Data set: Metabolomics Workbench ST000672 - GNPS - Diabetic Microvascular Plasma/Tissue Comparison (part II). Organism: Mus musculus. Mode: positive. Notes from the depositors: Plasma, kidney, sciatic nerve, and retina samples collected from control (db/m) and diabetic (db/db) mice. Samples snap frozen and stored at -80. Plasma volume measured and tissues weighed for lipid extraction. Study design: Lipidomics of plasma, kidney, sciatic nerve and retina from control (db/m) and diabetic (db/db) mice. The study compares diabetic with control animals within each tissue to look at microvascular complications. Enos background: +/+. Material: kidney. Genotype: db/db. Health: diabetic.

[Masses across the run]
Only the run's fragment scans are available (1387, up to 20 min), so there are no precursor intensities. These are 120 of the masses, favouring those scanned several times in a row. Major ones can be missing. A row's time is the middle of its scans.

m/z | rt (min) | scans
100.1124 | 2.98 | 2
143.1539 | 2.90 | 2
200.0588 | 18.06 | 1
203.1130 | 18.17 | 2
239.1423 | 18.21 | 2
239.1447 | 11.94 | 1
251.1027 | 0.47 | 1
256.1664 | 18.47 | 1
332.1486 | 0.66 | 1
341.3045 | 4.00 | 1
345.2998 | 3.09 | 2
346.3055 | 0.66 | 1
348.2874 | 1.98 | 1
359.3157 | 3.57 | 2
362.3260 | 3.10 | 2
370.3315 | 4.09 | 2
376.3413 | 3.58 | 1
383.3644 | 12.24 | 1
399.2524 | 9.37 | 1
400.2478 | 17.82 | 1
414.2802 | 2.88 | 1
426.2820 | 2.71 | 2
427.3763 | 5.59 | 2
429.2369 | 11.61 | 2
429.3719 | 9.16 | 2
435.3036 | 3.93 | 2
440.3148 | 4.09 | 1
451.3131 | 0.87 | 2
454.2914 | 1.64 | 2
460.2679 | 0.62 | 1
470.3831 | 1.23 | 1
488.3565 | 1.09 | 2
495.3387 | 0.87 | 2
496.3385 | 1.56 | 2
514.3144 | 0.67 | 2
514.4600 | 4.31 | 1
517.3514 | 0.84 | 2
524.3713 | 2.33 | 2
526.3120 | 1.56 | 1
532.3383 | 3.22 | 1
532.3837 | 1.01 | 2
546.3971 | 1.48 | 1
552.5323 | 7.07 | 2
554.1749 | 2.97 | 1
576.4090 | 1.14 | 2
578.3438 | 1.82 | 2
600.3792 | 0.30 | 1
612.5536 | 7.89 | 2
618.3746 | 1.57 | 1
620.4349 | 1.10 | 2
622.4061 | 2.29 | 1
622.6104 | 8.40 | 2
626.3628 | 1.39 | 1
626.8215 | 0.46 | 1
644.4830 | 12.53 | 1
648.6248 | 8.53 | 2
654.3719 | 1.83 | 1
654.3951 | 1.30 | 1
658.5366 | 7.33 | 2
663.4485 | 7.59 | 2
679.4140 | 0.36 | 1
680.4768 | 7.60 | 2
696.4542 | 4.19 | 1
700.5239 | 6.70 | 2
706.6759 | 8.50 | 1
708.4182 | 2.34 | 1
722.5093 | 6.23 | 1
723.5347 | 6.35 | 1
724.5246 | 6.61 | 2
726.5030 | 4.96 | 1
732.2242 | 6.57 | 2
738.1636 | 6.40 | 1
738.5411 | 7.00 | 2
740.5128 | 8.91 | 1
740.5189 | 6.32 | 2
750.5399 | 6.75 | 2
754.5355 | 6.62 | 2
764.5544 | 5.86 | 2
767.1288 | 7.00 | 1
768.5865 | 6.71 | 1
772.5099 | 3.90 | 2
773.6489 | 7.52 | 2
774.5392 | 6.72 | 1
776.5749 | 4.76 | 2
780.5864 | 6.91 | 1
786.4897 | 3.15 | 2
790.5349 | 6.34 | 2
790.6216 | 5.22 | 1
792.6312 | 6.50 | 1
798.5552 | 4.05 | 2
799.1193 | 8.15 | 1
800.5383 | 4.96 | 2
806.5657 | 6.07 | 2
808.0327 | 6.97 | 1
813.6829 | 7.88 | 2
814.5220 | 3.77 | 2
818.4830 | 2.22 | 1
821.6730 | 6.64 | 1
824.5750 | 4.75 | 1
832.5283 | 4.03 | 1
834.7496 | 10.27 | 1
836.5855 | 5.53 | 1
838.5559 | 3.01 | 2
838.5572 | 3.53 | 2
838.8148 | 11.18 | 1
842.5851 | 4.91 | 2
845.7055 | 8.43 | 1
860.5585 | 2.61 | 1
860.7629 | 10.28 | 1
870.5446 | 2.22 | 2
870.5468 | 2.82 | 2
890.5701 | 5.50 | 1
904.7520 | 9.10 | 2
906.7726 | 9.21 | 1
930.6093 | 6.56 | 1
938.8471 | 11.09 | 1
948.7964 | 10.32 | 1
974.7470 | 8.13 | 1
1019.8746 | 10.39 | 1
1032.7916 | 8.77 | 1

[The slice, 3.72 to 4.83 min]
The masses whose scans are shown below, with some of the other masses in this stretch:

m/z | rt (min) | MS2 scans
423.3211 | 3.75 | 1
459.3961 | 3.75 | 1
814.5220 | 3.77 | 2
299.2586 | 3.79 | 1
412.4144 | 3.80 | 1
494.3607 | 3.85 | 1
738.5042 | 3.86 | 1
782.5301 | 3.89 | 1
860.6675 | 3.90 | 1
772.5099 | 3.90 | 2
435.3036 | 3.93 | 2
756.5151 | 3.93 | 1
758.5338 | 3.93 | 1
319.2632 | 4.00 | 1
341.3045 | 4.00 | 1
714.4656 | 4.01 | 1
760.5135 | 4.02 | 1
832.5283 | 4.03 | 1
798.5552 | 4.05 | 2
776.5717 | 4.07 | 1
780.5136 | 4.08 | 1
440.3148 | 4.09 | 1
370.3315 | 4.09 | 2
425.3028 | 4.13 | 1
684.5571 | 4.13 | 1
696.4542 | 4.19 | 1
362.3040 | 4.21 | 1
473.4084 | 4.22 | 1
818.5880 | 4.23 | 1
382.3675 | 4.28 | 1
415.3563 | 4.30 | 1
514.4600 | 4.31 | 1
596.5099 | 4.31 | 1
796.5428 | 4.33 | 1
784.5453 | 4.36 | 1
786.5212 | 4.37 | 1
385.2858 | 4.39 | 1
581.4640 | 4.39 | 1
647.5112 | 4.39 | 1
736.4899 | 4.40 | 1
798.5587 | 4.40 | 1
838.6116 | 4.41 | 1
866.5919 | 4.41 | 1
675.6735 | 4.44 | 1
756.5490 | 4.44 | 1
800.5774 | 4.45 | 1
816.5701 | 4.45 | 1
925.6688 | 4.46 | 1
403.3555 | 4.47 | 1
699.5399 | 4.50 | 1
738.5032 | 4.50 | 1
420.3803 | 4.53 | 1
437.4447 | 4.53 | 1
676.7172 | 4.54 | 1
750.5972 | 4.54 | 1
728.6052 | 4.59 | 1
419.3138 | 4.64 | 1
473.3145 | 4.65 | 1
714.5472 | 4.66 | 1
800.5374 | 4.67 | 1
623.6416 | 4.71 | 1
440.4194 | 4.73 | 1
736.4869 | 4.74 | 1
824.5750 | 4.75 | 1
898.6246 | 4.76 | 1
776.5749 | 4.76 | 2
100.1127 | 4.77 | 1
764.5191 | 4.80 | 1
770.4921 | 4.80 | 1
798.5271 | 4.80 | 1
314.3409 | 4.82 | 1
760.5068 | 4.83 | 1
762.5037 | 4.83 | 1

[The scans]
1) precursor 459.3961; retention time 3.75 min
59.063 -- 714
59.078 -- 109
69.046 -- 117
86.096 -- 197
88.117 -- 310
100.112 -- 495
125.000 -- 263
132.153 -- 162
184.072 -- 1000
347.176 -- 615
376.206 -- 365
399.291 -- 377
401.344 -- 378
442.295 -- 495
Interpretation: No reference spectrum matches. Formula: undetermined. Low-mass fragments fit 100.112 C6H14N+, 86.096 C5H12N+, 69.046 C3H5N2+.

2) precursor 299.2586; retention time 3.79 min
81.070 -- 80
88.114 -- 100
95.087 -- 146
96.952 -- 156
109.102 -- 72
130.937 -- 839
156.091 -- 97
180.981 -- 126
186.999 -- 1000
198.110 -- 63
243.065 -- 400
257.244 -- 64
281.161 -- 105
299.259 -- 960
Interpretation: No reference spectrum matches. Formula: undetermined. Low-mass fragments fit 109.102 C8H13+, 81.070 C6H9+.

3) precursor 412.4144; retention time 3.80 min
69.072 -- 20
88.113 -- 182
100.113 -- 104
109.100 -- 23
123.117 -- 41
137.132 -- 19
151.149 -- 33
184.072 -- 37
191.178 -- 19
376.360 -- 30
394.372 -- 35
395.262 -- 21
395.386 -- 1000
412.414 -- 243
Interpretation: The ion is C26H54NO2+.
Possible structures for C26H53NO2 [M+H]+ (probability):
- N-(1-hydroxyhexan-2-yl)icosanamide, CCCCCCCCCCCCCCCCCCCC(=O)NC(CO)CCCC 0.11
- 2-aminoethyl tetracosanoate, CCCCCCCCCCCCCCCCCCCCCCCC(=O)OCCN 0.04
- CCCCCCCCCCCCCCCCCCCC(=O)NCCCCCCO (in silico) 0.04
- other 0.81
Peaks:
- m/z 88.113 C5H14N+
- m/z 100.113 C6H14N+
- m/z 123.117 C9H15+
- m/z 395.386 C26H51O2+ (NH3 lost)
- m/z 412.414 C26H54NO2+ precursor

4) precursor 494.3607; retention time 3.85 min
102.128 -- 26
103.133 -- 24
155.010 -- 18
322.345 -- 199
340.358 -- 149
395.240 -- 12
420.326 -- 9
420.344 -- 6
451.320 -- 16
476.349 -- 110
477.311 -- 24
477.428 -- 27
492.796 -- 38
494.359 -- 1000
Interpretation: Likely the lipid LPE O-20:1 (C25H52NO6P, [M+H]+).
Peaks:
- m/z 102.128 C6H16N+
- m/z 155.010 C3H8O5P+
- m/z 322.345 C22H44N+
- m/z 340.358 C22H46NO+
- m/z 420.326 C22H47NO4P+ (C3H6O2 lost)
- m/z 451.320 C23H48O6P+ (C2H5N lost)
- m/z 476.349 C25H51NO5P+ (H2O lost)
- m/z 494.359 C25H53NO6P+ precursor

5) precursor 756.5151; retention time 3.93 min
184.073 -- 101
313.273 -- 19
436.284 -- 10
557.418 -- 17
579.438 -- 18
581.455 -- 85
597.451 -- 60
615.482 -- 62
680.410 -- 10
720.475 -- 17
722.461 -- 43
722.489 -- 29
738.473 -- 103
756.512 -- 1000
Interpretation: Tentative composition C41H75NO9P+.
Peaks:
- m/z 313.273 C19H37O3+
- m/z 436.284 C21H43NO6P+
- m/z 720.475 C41H69O8P+•
- m/z 722.489 C41H71O8P+•
- m/z 756.512 C41H75NO9P+ precursor

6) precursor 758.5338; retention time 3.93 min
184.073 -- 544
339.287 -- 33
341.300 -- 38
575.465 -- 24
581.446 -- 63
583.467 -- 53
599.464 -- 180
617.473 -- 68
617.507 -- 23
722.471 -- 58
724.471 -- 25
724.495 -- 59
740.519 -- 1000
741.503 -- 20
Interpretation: Tentatively the lipid PE 36:3;O (C41H76NO9P, [M+H]+).
Peaks:
- m/z 617.473 C38H66O4P+
- m/z 724.495 C40H71NO8P+
- m/z 740.519 C41H75NO8P+ (H2O lost)

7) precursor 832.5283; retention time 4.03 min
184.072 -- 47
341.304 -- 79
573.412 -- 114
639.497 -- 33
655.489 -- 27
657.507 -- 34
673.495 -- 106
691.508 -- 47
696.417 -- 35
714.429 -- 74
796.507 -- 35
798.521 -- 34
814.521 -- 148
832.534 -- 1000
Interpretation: Tentative composition C43H79NO12P+.
Peaks:
- m/z 341.304 C21H41O3+
- m/z 673.495 C41H70O5P+
- m/z 691.508 C41H72O6P+
- m/z 714.429 C37H65NO10P+
- m/z 796.507 C43H75NO10P+ (2 H2O lost)
- m/z 814.521 C43H77NO11P+ (H2O lost)
- m/z 832.534 C43H79NO12P+ precursor

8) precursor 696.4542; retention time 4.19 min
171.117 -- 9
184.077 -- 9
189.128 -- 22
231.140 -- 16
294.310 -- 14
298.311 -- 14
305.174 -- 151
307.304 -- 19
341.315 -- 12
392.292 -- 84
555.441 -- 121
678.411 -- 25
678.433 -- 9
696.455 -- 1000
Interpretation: Tentative composition C38H67NO8P+. Class: Glycerophospholipids.
Peaks:
- m/z 171.117 C13H15+
- m/z 189.128 C13H17O+
- m/z 298.311 C19H40NO+
- m/z 305.174 C18H25O4+
- m/z 392.292 C20H43NO4P+
- m/z 555.441 C36H59O4+
- m/z 696.455 C38H67NO8P+ precursor

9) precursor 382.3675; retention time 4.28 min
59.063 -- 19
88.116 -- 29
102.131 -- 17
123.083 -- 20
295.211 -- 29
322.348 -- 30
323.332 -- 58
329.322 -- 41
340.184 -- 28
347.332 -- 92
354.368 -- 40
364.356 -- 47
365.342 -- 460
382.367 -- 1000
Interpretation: Tentative composition C24H48NO2+.
Peaks:
- m/z 322.348 C22H44N+ (C2H4O2 lost)
- m/z 323.332 C22H43O+ (C2H5NO lost)
- m/z 329.322 C24H41+ (2 H2O + NH3 lost)
- m/z 347.332 C24H43O+ (H2O + NH3 lost)
- m/z 364.356 C24H46NO+ (H2O lost)
- m/z 365.342 C24H45O2+ (NH3 lost)
- m/z 382.367 C24H48NO2+ precursor

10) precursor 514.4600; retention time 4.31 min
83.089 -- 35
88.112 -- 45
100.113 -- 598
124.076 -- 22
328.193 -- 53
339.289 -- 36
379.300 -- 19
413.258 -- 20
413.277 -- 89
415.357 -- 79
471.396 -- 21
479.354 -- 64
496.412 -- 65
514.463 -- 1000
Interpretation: Tentative composition C34H60NO2+.
Possible structures for C34H59NO2 [M+H]+ (probability):
- CNC(CC(C)C)C(=O)OC1CCC2(C)C(=CCC3C2CCC2(C)C(C(C)CCCC(C)C)CCC32)C1 0.21
- CC(C)CCCCC1CCC2C3CC=C4CC(CC(=O)NCC(C)(C)CCO)CCC4(C)C3CCC12C 0.07
- CCCCCC(N)C(=O)OC1CCC2(C)C(=CCC3C2CCC2(C)C(C(C)CCCC(C)C)CCC32)C1 0.06
- CCCCCCNC(=O)CC(C)CCCC(C)C1CCC2C3CC=C4CC(O)CCC4(C)C3CCC12C 0.03
- other 0.63
Peaks:
- m/z 88.112 C5H14N+
- m/z 100.113 C6H14N+
- m/z 415.357 C28H47O2+ (C6H13N lost)
- m/z 514.463 C34H60NO2+ precursor

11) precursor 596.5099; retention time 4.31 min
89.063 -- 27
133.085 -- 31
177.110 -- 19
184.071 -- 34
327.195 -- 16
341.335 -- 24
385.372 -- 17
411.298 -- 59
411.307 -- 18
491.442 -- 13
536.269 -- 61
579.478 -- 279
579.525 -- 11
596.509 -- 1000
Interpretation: Tentative composition C32H70NO8+. This scan alone may not settle the call.

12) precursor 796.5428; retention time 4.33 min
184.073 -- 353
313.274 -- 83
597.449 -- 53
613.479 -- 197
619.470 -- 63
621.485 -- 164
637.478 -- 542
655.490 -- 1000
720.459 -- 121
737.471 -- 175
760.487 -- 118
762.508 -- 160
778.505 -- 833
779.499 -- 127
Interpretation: Tentative composition C44H79NO9P+.
Peaks:
- m/z 313.274 C19H37O3+
- m/z 737.471 C41H70O9P+ (C3H9N lost)
- m/z 762.508 C43H73NO8P+

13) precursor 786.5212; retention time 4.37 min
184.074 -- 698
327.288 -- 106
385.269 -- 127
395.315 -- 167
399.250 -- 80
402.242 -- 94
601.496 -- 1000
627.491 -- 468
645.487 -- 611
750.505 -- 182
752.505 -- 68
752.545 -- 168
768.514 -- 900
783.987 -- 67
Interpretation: Tentative composition C42H77NO10P+. This scan alone may not settle the call.
Peaks:
- m/z 327.288 C20H39O3+
- m/z 385.269 C18H42O6P+
- m/z 395.315 C24H43O4+
- m/z 399.250 C18H40O7P+
- m/z 601.496 C35H70O5P+
- m/z 627.491 C40H68O3P+
- m/z 645.487 C36H70O7P+
- m/z 750.505 C42H73NO8P+ (2 H2O lost)
- m/z 768.514 C42H75NO9P+ (H2O lost)

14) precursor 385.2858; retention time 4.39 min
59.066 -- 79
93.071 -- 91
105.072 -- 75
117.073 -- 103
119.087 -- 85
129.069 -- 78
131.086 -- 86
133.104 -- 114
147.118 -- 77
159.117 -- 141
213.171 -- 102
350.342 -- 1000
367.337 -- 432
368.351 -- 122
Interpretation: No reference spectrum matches. Formula: undetermined. Low-mass fragments fit 159.117 C12H15+, 147.118 C11H15+, 131.086 C10H11+, 129.069 C10H9+.

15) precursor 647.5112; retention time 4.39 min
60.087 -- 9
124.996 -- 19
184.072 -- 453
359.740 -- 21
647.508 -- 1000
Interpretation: C35H72N2O6P+; most likely C35H71N2O6P as [M+H]+. No structure assigned.

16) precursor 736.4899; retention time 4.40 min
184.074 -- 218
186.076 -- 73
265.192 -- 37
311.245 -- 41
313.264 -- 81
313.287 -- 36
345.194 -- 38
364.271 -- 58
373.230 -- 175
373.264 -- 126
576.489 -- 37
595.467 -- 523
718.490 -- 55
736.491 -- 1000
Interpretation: Tentative composition C41H71NO8P+.
Peaks:
- m/z 186.076 C8H12NO4+
- m/z 265.192 C13H30O3P+
- m/z 313.287 C23H37+
- m/z 736.491 C41H71NO8P+ precursor

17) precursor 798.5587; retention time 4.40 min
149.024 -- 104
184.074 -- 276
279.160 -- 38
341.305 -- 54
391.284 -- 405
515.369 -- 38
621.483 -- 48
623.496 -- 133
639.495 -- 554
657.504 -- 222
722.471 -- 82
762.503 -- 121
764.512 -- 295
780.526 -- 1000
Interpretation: Tentative composition C44H81NO9P+. This scan alone may not settle the call.
Peaks:
- m/z 149.024 C8H5O3+
- m/z 341.305 C21H41O3+
- m/z 391.284 C24H39O4+
- m/z 780.526 C44H77O9P+•

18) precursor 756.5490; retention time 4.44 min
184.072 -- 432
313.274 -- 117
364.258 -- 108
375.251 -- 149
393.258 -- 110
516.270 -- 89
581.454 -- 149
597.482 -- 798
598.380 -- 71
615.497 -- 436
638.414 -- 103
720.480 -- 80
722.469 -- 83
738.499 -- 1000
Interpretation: Tentative composition C42H79NO8P+.
Peaks:
- m/z 313.274 C19H37O3+
- m/z 375.251 C23H35O4+
- m/z 516.270 C25H43NO8P+
- m/z 581.454 C31H66O7P+
- m/z 615.497 C39H67O5+

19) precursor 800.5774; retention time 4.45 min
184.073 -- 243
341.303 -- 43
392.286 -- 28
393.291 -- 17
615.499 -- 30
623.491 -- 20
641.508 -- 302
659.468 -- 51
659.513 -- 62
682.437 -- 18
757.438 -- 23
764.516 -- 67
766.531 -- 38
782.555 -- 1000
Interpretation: Tentative composition C44H83NO9P+.

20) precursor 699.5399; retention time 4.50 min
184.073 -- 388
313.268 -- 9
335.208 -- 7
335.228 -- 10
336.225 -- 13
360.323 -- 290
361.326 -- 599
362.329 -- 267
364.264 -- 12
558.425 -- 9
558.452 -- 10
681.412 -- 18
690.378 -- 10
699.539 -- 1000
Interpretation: sphingomyelin; SM 34:3;O2; C39H75N2O6P; [M+H]+.

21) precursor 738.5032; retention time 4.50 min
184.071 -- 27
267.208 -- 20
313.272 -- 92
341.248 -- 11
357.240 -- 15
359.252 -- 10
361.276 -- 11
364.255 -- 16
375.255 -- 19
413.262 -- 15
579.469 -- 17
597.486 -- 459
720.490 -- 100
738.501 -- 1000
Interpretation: The ion is C41H73NO8P+.

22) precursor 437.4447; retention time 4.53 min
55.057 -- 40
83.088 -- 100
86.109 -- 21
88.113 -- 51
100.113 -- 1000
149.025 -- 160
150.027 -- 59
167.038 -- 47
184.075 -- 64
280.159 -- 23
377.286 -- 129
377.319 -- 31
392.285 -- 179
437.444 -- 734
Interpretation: C28H57N2O+; most likely C28H56N2O as [M+H]+. No structure assigned.
Peaks:
- m/z 88.113 C5H14N+
- m/z 100.113 C6H14N+
- m/z 437.444 C28H57N2O+ precursor

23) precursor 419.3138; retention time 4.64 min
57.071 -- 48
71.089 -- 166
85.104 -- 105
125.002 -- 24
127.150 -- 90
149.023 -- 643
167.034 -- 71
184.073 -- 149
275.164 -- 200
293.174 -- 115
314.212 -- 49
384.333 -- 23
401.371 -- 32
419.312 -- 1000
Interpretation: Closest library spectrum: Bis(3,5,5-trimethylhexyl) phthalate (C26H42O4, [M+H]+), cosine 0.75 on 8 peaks; too weak to name it. Candidate ion formulas, none certain: C26H43O4+, score 0.68. The first would be C26H42O4 as [M+H]+. Under C26H43O4+: fragment formulas: 293.174 C17H25O4+, 275.164 C17H23O3+, 167.034 C8H7O4+, 149.023 C8H5O3+, 57.071 C4H9+.

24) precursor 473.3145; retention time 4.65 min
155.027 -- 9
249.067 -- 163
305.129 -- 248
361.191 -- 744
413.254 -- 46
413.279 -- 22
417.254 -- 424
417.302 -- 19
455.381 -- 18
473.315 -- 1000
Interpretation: C29H46O3P+; most likely C29H45O3P as [M+H]+. No structure assigned.
Possible structures for C29H45O3P [M+H]+ (probability):
- CC(C)(C)c1ccc(OP(C)(=O)Oc2ccc(C(C)(C)C)cc2C(C)(C)C)c(C(C)(C)C)c1 0.25
- bis(2,4-ditert-butylphenyl) methyl phosphite, COP(Oc1ccc(C(C)(C)C)cc1C(C)(C)C)Oc1ccc(C(C)(C)C)cc1C(C)(C)C 0.14
- Cc1cc(C(C)(C)C)c(OP(O)Oc2ccc(C(C)(C)C)cc2C(C)(C)C)c(C(C)(C)C)c1 0.11
- other 0.50
Peaks:
- m/z 249.067 C13H14O3P+
- m/z 305.129 C17H22O3P+
- m/z 361.191 C21H30O3P+
- m/z 417.254 C25H38O3P+ (C4H8 lost)
- m/z 473.315 C29H46O3P+ precursor

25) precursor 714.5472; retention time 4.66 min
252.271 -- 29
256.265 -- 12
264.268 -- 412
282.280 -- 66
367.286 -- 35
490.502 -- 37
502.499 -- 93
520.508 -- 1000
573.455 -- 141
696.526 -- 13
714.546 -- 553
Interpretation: [M+H]+ of C40H75NO9; probably CCCCCCCCCCCCCC=CC(O)C(COC1OC(C(=O)O)C(O)C(O)C1O)NC(=O)CCCCCCCCCCCCCCC or a near isomer. Class: Sphingolipids.
Peaks:
- m/z 264.268 C18H34N+
- m/z 282.280 C18H36NO+
- m/z 502.499 C34H64NO+
- m/z 520.508 C34H66NO2+
- m/z 714.546 C40H76NO9+ precursor

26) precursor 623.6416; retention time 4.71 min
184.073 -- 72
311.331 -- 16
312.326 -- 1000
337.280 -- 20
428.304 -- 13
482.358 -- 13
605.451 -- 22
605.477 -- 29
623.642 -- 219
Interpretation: The ion is C40H83N2O2+.
Peaks:
- m/z 312.326 C20H42NO+
- m/z 623.642 C40H83N2O2+ precursor

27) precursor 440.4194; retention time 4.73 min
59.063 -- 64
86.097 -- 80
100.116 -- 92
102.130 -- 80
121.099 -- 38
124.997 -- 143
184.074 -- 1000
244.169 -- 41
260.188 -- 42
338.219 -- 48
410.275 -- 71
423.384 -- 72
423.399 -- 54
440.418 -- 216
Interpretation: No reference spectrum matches. Candidate ion formulas, none certain: C26H54N3O2+, score 0.17. Low-mass fragments fit 86.097 C5H12N+.

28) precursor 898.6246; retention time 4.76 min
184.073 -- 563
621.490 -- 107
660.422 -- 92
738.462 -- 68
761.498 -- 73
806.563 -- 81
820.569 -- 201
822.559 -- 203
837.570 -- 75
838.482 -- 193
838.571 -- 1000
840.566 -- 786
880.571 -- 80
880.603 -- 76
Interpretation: Formula only (level 4): ion C53H89NO8P+; adduct uncertain.
Peaks:
- m/z 822.559 C50H79O7P+•
- m/z 838.571 C50H81NO7P+ (C3H8O lost)
- m/z 840.566 C50H81O8P+•

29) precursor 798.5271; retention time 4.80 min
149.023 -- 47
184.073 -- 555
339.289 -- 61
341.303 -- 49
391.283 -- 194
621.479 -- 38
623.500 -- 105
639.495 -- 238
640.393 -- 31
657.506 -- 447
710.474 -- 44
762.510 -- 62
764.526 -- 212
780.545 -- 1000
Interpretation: Tentative composition C43H77NO10P+.

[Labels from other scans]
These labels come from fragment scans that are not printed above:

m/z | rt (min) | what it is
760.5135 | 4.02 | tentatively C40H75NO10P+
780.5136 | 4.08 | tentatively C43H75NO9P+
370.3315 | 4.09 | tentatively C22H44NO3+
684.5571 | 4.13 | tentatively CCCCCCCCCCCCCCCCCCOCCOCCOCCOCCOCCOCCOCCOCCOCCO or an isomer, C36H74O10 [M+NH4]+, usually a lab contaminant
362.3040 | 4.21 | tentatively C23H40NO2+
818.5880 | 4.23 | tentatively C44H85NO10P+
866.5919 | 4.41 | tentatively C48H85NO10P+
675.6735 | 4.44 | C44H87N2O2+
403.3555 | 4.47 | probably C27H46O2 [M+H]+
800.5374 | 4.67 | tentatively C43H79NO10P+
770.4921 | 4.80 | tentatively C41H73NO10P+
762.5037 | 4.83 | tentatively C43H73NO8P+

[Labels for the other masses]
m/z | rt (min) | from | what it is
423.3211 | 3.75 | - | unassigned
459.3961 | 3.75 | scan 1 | unassigned
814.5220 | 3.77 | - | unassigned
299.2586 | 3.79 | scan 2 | unassigned
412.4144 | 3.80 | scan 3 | C26H54NO2+
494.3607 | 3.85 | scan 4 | likely LPE O-20:1, C25H52NO6P [M+H]+
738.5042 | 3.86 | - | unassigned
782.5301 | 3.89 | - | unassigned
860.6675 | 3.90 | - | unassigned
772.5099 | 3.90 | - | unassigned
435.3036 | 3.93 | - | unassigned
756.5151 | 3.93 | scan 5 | tentatively C41H75NO9P+
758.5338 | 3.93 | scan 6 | tentatively PE 36:3;O, C41H76NO9P [M+H]+
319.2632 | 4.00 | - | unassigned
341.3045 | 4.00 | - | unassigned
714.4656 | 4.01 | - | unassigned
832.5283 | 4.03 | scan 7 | tentatively C43H79NO12P+
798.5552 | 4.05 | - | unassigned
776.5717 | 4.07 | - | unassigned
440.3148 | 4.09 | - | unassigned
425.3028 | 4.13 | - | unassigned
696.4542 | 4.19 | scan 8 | tentatively C38H67NO8P+
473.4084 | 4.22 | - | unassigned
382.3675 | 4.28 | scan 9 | tentatively C24H48NO2+
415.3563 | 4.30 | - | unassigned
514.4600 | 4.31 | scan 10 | tentatively C34H60NO2+
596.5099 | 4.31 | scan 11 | tentatively C32H70NO8+
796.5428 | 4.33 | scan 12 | tentatively C44H79NO9P+
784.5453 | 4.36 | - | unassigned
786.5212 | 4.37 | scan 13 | tentatively C42H77NO10P+
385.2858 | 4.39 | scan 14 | unassigned
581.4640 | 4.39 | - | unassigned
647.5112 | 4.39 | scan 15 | probably C35H71N2O6P [M+H]+
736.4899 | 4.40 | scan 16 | tentatively C41H71NO8P+
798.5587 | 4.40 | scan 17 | tentatively C44H81NO9P+
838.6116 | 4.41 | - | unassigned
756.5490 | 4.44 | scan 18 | tentatively C42H79NO8P+
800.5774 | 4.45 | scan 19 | tentatively C44H83NO9P+
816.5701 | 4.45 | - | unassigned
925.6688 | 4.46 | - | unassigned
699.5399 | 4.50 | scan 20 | SM 34:3;O2, C39H75N2O6P [M+H]+
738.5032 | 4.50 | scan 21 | probably C41H73NO8P+
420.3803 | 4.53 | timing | probably [M+NH4]+ of the molecule that gives 403.3555 (C27H46O2)
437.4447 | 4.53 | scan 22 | probably C28H56N2O [M+H]+
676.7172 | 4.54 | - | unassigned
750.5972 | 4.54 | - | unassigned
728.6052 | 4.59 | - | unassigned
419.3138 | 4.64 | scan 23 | unassigned
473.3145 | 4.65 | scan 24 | probably C29H45O3P [M+H]+
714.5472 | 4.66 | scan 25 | likely CCCCCCCCCCCCCC=CC(O)C(COC1OC(C(=O)O)C(O)C(O)C1O)NC(=O)CCCCCCCCCCCCCCC or an isomer, C40H75NO9 [M+H]+
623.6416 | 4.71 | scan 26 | C40H83N2O2+
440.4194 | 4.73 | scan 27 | unassigned
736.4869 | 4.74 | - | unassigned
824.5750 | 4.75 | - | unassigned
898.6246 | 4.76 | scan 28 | C53H89NO8P+
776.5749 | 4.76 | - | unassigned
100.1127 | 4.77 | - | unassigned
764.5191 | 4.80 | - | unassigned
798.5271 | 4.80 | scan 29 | tentatively C43H77NO10P+
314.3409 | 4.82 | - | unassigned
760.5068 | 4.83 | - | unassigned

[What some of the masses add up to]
- At 4.47 min, 2 masses probably come from one molecule, C27H46O2: 403.3555 [M+H]+ and 420.3803 [M+NH4]+.